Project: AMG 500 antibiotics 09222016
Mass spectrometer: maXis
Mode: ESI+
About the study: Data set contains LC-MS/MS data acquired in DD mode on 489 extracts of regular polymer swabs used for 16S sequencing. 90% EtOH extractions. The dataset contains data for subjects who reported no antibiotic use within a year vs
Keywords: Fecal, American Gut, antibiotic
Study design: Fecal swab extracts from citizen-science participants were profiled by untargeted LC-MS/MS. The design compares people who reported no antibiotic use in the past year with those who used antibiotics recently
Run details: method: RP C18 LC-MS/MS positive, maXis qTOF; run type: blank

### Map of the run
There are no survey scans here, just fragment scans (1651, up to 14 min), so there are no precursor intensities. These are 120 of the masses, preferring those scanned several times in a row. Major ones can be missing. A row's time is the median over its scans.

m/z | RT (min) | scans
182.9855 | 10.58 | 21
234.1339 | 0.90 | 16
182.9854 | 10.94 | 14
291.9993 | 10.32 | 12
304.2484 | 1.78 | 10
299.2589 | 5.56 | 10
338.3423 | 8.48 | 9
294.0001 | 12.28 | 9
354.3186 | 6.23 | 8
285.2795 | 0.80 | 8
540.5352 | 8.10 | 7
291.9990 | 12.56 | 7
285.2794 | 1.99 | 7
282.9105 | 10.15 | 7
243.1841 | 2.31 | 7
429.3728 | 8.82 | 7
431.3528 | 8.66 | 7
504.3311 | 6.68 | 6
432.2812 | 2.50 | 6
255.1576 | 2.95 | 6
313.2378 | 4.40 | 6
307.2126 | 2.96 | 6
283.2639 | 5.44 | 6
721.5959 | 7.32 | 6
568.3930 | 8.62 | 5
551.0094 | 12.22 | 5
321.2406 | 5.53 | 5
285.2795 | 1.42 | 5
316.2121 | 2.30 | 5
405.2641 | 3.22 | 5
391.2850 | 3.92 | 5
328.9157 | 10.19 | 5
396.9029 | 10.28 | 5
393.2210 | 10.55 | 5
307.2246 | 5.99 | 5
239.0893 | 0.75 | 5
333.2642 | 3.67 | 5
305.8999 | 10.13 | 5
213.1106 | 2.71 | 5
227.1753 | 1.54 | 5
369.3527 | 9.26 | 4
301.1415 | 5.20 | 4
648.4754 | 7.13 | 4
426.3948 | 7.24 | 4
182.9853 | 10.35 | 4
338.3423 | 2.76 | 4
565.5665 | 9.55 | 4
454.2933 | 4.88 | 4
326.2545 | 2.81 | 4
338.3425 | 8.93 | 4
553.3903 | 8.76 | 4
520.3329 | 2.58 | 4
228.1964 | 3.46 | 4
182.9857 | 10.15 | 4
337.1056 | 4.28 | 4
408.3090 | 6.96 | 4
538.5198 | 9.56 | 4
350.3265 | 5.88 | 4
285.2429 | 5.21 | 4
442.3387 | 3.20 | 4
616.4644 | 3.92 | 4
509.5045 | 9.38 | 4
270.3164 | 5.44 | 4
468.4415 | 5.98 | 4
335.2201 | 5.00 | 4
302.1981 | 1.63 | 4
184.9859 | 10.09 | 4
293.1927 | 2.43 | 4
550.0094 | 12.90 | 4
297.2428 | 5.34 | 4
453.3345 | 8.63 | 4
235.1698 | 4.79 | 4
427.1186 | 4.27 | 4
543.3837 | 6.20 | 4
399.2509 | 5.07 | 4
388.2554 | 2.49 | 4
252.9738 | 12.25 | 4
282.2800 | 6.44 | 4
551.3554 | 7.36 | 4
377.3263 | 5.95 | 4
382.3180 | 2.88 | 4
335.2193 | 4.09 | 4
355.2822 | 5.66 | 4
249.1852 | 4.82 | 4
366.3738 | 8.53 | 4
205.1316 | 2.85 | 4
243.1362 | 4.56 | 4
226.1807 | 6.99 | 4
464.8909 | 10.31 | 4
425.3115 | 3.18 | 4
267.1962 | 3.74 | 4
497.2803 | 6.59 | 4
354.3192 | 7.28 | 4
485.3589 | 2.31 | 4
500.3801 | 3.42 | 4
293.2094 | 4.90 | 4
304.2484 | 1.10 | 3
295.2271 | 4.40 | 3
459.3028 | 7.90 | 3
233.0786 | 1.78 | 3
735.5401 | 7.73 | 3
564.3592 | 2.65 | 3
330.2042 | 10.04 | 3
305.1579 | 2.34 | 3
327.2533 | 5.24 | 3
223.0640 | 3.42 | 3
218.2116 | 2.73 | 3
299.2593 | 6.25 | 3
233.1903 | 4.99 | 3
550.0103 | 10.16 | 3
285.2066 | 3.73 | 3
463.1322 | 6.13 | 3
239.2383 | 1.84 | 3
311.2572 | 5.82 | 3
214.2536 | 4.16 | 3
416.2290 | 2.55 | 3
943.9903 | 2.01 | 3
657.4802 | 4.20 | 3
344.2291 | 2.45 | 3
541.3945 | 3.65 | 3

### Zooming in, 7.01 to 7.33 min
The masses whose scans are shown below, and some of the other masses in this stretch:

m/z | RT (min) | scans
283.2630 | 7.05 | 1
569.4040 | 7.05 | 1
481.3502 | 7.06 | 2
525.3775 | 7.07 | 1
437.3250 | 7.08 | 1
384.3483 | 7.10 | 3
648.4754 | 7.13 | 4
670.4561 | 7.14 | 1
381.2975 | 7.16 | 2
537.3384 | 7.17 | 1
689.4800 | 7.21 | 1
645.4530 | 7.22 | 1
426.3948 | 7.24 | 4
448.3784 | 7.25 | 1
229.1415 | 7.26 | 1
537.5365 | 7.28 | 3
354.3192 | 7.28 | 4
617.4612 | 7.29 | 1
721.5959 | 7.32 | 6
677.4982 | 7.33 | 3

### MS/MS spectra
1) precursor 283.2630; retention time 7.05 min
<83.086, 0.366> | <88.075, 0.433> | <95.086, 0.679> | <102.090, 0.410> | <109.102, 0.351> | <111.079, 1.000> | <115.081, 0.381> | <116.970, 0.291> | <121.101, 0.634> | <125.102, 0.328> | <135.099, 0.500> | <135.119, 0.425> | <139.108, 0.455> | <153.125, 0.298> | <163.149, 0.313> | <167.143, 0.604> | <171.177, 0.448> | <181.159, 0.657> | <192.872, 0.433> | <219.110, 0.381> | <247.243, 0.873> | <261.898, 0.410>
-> The ion is C18H35O2+.

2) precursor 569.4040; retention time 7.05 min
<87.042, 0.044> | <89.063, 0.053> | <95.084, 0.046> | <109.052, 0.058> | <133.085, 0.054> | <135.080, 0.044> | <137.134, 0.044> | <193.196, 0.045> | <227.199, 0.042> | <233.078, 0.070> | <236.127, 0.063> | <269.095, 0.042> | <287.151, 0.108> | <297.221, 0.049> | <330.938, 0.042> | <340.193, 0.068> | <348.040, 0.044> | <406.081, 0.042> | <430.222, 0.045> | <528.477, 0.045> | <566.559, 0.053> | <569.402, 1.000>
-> Tentative composition C30H58NaO8+. A better scan would help confirm this.

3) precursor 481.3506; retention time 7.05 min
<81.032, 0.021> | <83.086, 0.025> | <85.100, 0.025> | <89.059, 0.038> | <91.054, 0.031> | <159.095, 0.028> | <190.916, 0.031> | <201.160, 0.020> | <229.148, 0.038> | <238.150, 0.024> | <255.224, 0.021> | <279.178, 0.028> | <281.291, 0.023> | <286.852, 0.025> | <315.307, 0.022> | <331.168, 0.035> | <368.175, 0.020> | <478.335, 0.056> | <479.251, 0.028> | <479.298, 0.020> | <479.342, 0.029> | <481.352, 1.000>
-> Low-mass fragments fit 91.054 C7H7+, 89.059 C4H9O2+, 83.086 C6H11+. Commonly read as 91.054 (benzyl or tropylium), 89.059 (polyethylene glycol unit), though other structures fit.

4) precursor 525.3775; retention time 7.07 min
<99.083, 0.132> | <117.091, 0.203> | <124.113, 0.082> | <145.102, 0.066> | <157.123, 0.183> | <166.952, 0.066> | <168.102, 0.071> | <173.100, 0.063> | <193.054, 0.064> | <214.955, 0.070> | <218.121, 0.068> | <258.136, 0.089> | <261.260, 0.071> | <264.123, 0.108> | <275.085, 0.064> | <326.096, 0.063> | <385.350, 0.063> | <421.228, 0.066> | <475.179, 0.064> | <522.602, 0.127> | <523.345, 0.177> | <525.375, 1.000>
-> Low-mass fragments fit 157.123 C9H17O2+, 145.102 C11H13+, 124.113 C8H14N+.

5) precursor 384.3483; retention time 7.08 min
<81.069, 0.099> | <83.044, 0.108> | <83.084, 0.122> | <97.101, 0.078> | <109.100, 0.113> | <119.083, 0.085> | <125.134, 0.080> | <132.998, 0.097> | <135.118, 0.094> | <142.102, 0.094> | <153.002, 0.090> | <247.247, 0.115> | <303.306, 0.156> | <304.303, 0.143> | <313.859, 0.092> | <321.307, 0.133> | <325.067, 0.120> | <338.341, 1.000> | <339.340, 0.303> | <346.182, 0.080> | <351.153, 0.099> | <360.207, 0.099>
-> The ion is C23H46NO3+.
Fragment ions:
81.069 C6H9+
97.101 C7H13+
135.118 C10H15+
303.306 C22H39+
338.341 C22H44NO+ (loss of CH2O2)

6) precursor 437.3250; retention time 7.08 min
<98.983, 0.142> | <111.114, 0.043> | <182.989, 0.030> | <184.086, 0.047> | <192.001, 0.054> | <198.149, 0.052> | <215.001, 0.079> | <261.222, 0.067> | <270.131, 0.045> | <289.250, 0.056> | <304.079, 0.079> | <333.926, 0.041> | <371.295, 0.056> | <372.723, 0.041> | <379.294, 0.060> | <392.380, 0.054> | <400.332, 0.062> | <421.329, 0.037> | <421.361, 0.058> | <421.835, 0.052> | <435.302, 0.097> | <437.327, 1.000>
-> Tentative composition C24H46NaO5+. Another ion of the same compound would help confirm this.

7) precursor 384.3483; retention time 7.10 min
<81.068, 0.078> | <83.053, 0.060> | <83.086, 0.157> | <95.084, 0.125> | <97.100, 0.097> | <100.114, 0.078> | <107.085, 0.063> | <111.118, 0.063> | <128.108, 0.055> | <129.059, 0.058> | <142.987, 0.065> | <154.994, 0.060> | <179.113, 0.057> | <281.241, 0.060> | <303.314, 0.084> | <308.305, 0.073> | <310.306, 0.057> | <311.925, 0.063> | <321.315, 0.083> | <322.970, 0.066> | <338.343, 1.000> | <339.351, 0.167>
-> The ion is C23H46NO3+.
Fragment ions:
83.086 C6H11+
107.085 C8H11+
111.118 C8H15+
321.315 C22H41O+ (loss of CH5NO2)
338.343 C22H44NO+ (loss of CH2O2)

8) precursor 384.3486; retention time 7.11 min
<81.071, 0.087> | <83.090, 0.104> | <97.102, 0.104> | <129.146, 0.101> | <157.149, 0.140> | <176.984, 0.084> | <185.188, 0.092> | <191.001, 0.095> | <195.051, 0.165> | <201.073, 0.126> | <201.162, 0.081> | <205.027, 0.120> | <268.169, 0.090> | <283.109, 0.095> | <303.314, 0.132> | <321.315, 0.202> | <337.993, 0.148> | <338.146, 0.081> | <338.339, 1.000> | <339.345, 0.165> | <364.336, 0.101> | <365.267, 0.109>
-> The ion is C23H46NO3+.

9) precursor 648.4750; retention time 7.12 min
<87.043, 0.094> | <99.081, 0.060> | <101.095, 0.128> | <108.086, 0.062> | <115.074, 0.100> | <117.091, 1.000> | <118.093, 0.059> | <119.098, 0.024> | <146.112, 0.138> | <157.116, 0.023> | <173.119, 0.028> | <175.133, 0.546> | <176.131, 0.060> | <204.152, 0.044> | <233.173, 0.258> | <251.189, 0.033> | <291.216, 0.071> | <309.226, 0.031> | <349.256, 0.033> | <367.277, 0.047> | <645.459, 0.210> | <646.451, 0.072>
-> Low-mass fragments fit 99.081 C6H11O+, 87.043 C4H7O2+.

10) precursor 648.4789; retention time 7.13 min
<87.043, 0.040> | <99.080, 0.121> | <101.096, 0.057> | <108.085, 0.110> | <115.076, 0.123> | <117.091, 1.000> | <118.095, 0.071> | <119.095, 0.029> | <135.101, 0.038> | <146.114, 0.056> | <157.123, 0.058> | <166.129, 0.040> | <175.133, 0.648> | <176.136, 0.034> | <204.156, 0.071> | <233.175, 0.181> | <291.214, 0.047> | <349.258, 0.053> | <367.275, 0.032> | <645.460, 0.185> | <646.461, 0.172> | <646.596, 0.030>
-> Low-mass fragments fit 157.123 C9H17O2+, 115.076 C6H11O2+.

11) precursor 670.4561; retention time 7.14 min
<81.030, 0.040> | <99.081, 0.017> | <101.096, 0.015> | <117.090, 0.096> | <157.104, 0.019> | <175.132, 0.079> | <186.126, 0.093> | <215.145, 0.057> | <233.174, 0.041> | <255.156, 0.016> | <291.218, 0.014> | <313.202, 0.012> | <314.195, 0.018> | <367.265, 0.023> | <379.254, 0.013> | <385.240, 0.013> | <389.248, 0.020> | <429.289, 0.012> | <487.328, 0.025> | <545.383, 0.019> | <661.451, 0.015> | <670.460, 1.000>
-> Tentative composition C35H70KNO6P+. Another ion of the same compound would help confirm this.

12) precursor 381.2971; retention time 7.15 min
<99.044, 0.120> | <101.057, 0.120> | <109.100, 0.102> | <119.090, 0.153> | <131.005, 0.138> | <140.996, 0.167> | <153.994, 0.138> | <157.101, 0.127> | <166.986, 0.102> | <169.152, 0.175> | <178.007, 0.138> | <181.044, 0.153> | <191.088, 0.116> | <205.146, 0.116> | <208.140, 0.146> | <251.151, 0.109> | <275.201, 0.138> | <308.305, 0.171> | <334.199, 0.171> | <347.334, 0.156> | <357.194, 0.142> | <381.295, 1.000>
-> The ion is C21H42NaO4+. Another ion of the same compound would help confirm this. Some main peaks are unassigned, so the spectrum may be mixed.

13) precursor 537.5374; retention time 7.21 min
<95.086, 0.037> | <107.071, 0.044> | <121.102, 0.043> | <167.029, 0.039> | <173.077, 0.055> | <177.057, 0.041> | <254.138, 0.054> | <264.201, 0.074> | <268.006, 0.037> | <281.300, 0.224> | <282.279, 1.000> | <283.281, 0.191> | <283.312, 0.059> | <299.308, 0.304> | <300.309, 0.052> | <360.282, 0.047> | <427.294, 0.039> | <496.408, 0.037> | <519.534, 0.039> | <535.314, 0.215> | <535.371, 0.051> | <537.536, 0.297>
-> Tentative composition C34H69N2O2+.
Ranked candidates for C34H68N2O2 [M+H]+:
20% N-[2-(hexadecanoylamino)ethyl]hexadecanamide, CCCCCCCCCCCCCCCC(=O)NCCNC(=O)CCCCCCCCCCCCCCC
3% 2-hexyl-N-[2-(2-hexyldecanoylamino)ethyl]decanamide, CCCCCCCCC(CCCCCC)C(=O)NCCNC(=O)C(CCCCCC)CCCCCCCC
77% none of these
Fragment ions:
121.102 C9H13+
282.279 C18H36NO+
283.312 C18H39N2+
537.536 precursor

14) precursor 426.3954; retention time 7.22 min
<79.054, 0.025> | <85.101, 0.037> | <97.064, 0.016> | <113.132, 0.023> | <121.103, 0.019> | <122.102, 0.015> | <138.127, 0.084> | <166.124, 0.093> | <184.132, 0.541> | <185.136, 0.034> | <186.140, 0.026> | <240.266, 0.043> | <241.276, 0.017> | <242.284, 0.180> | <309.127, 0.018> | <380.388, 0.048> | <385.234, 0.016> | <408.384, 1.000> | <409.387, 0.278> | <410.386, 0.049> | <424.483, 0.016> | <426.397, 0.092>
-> Ion C26H52NO3+, likely [M+H]+ of C26H51NO3; structure open. Likely class: Fatty Acyls.
Ranked candidates for C26H51NO3 [M+H]+:
18% CCCCCCCCCCCCCCCCNC(=O)CCCCCCCCC(=O)O (in silico)
82% none of these
Fragment ions:
138.127 C9H16N+
184.132 C10H18NO2+
242.284 C16H36N+ (loss of C10H16O3)
380.388 C25H50NO+ (loss of CH2O2)
408.384 C26H50NO2+ (loss of H2O)
426.397 precursor

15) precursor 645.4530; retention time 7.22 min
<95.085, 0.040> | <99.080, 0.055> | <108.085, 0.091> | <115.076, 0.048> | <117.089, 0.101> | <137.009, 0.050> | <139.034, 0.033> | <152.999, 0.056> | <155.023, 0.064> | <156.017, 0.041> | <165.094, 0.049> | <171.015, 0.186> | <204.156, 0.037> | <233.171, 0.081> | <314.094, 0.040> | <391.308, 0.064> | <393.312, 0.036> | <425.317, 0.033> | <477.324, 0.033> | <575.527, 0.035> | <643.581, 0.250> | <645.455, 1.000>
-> Tentative composition C33H66NaO10+. Another ion of the same compound would help confirm this.

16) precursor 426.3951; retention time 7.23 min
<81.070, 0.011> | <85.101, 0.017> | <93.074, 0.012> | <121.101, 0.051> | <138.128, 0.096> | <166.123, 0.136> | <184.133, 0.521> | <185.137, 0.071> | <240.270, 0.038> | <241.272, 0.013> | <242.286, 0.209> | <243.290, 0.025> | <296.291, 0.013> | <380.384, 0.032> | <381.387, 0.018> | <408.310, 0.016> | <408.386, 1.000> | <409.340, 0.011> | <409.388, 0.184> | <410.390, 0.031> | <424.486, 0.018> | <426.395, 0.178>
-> Ion C26H52NO3+, likely [M+H]+ of C26H51NO3; structure open.
Ranked candidates for C26H51NO3 [M+H]+:
18% CCCCCCCCCCCCCCCCNC(=O)CCCCCCCCC(=O)O (in silico)
82% none of these
Fragment ions:
121.101 C9H13+
138.128 C9H16N+
166.123 C10H16NO+
184.133 C10H18NO2+
242.286 C16H36N+ (loss of C10H16O3)
408.386 C26H50NO2+ (loss of H2O)
426.395 precursor

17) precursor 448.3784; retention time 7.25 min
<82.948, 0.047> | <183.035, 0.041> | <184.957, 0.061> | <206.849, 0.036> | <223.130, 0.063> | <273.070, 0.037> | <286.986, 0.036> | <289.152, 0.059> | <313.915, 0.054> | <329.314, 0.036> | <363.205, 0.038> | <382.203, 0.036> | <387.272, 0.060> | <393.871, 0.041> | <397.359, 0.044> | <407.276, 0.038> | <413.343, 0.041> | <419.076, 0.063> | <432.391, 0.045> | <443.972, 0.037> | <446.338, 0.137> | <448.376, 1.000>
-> Elutes with scan 14, and together they fit one molecule, C26H51NO3, as [M+H]+ there and [M+Na]+ here. So this ion is probably C26H51NNaO3+.

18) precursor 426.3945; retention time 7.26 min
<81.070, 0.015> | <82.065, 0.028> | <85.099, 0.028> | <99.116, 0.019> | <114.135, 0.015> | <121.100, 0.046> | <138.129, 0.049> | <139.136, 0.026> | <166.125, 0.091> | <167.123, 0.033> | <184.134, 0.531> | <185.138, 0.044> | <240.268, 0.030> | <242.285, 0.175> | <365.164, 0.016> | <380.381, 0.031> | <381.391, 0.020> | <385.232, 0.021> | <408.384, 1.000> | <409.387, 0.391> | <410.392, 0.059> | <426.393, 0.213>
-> Ion C26H52NO3+, likely [M+H]+ of C26H51NO3; structure open.
Ranked candidates for C26H51NO3 [M+H]+:
18% CCCCCCCCCCCCCCCCNC(=O)CCCCCCCCC(=O)O (in silico)
82% none of these
Fragment ions:
121.100 C9H13+
184.134 C10H18NO2+
242.285 C16H36N+ (loss of C10H16O3)
408.384 C26H50NO2+ (loss of H2O)
426.393 precursor

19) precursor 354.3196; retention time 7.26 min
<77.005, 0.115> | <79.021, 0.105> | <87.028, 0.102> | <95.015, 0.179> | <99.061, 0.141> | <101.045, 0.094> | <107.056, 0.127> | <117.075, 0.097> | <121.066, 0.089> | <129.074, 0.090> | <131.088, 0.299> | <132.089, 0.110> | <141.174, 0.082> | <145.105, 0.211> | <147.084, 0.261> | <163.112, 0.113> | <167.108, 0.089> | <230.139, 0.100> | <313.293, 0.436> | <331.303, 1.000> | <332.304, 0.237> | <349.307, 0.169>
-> No confident match or formula.

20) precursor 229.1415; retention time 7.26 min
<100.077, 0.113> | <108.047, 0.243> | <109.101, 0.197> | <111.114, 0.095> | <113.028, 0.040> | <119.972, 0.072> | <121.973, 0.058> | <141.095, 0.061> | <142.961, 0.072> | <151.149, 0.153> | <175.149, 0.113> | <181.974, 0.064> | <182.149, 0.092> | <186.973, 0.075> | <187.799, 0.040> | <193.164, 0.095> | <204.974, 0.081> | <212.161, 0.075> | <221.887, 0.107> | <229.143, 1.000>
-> Neutral losses: HCl to 193.164.

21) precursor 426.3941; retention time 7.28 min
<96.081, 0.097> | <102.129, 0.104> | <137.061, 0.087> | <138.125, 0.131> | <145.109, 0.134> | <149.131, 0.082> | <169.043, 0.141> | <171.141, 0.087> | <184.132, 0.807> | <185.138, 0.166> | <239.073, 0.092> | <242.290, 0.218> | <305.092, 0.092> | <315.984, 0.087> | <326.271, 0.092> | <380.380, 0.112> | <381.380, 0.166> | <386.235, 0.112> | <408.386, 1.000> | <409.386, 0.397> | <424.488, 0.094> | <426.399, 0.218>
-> The ion is C26H52NO3+. A better scan would help confirm this.

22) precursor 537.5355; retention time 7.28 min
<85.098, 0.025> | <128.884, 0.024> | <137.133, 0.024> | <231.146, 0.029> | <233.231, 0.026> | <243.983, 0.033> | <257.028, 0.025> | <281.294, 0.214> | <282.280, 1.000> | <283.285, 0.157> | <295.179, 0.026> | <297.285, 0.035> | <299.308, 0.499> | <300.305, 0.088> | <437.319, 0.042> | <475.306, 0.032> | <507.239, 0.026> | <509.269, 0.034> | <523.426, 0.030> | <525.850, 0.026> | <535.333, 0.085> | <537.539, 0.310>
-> Tentative composition C34H69N2O2+. The call may need more than this one scan.
Ranked candidates for C34H68N2O2 [M+H]+:
42% N-[2-(hexadecanoylamino)ethyl]hexadecanamide, CCCCCCCCCCCCCCCC(=O)NCCNC(=O)CCCCCCCCCCCCCCC
58% none of these
Fragment ions:
281.294 C18H37N2+
282.280 C18H36NO+
537.539 precursor

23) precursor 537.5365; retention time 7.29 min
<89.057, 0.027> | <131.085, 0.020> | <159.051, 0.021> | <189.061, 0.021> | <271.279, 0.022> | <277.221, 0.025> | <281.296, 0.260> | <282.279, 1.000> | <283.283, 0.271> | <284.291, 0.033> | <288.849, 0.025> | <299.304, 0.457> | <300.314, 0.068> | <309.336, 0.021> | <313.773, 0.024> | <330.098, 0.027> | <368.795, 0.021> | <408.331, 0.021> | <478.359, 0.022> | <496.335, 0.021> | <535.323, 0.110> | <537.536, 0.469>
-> Tentative composition C34H69N2O2+. The call may need more than this one scan.
Ranked candidates for C34H68N2O2 [M+H]+:
36% N-[2-(hexadecanoylamino)ethyl]hexadecanamide, CCCCCCCCCCCCCCCC(=O)NCCNC(=O)CCCCCCCCCCCCCCC
64% none of these
Fragment ions:
281.296 C18H37N2+
282.279 C18H36NO+
299.304 C18H39N2O+
537.536 precursor

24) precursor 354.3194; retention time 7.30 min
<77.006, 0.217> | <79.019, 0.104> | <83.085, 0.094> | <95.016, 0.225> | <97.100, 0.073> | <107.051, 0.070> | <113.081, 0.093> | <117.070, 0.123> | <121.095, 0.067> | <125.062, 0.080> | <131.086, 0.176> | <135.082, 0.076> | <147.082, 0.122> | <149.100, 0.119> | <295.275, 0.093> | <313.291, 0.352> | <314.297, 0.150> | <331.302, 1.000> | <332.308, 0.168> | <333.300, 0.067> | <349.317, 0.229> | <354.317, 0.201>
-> Low-mass fragments fit 131.086 C10H11+, 117.070 C9H9+, 97.100 C7H13+, 83.085 C6H11+.

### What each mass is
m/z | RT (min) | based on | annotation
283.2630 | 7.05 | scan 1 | probably C18H35O2+
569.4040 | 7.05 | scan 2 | tentatively C30H58NaO8+
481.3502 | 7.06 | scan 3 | unlabelled
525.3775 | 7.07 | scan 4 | unlabelled
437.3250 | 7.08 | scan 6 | tentatively C24H46NaO5+
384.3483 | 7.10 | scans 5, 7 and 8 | C23H46NO3+
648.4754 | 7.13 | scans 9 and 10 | unlabelled
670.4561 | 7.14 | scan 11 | tentatively C35H70KNO6P+
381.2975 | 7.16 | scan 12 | probably C21H42NaO4+ (the spectrum may be mixed)
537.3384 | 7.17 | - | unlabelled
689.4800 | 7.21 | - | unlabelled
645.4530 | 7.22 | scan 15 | tentatively C33H66NaO10+
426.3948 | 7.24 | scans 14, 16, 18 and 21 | probably C26H51NO3 [M+H]+
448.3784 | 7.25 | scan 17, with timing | probably [M+Na]+ of the molecule that gives 426.3948 (C26H51NO3)
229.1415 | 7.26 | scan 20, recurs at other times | unlabelled (perhaps background, or a peak's tail)
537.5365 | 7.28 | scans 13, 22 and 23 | tentatively C34H69N2O2+
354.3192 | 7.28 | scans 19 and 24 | unlabelled
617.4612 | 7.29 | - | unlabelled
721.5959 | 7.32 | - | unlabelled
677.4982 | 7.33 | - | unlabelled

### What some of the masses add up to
- At 7.24 min, 2 masses probably come from one molecule, C26H51NO3: 426.3948 [M+H]+ and 448.3784 [M+Na]+.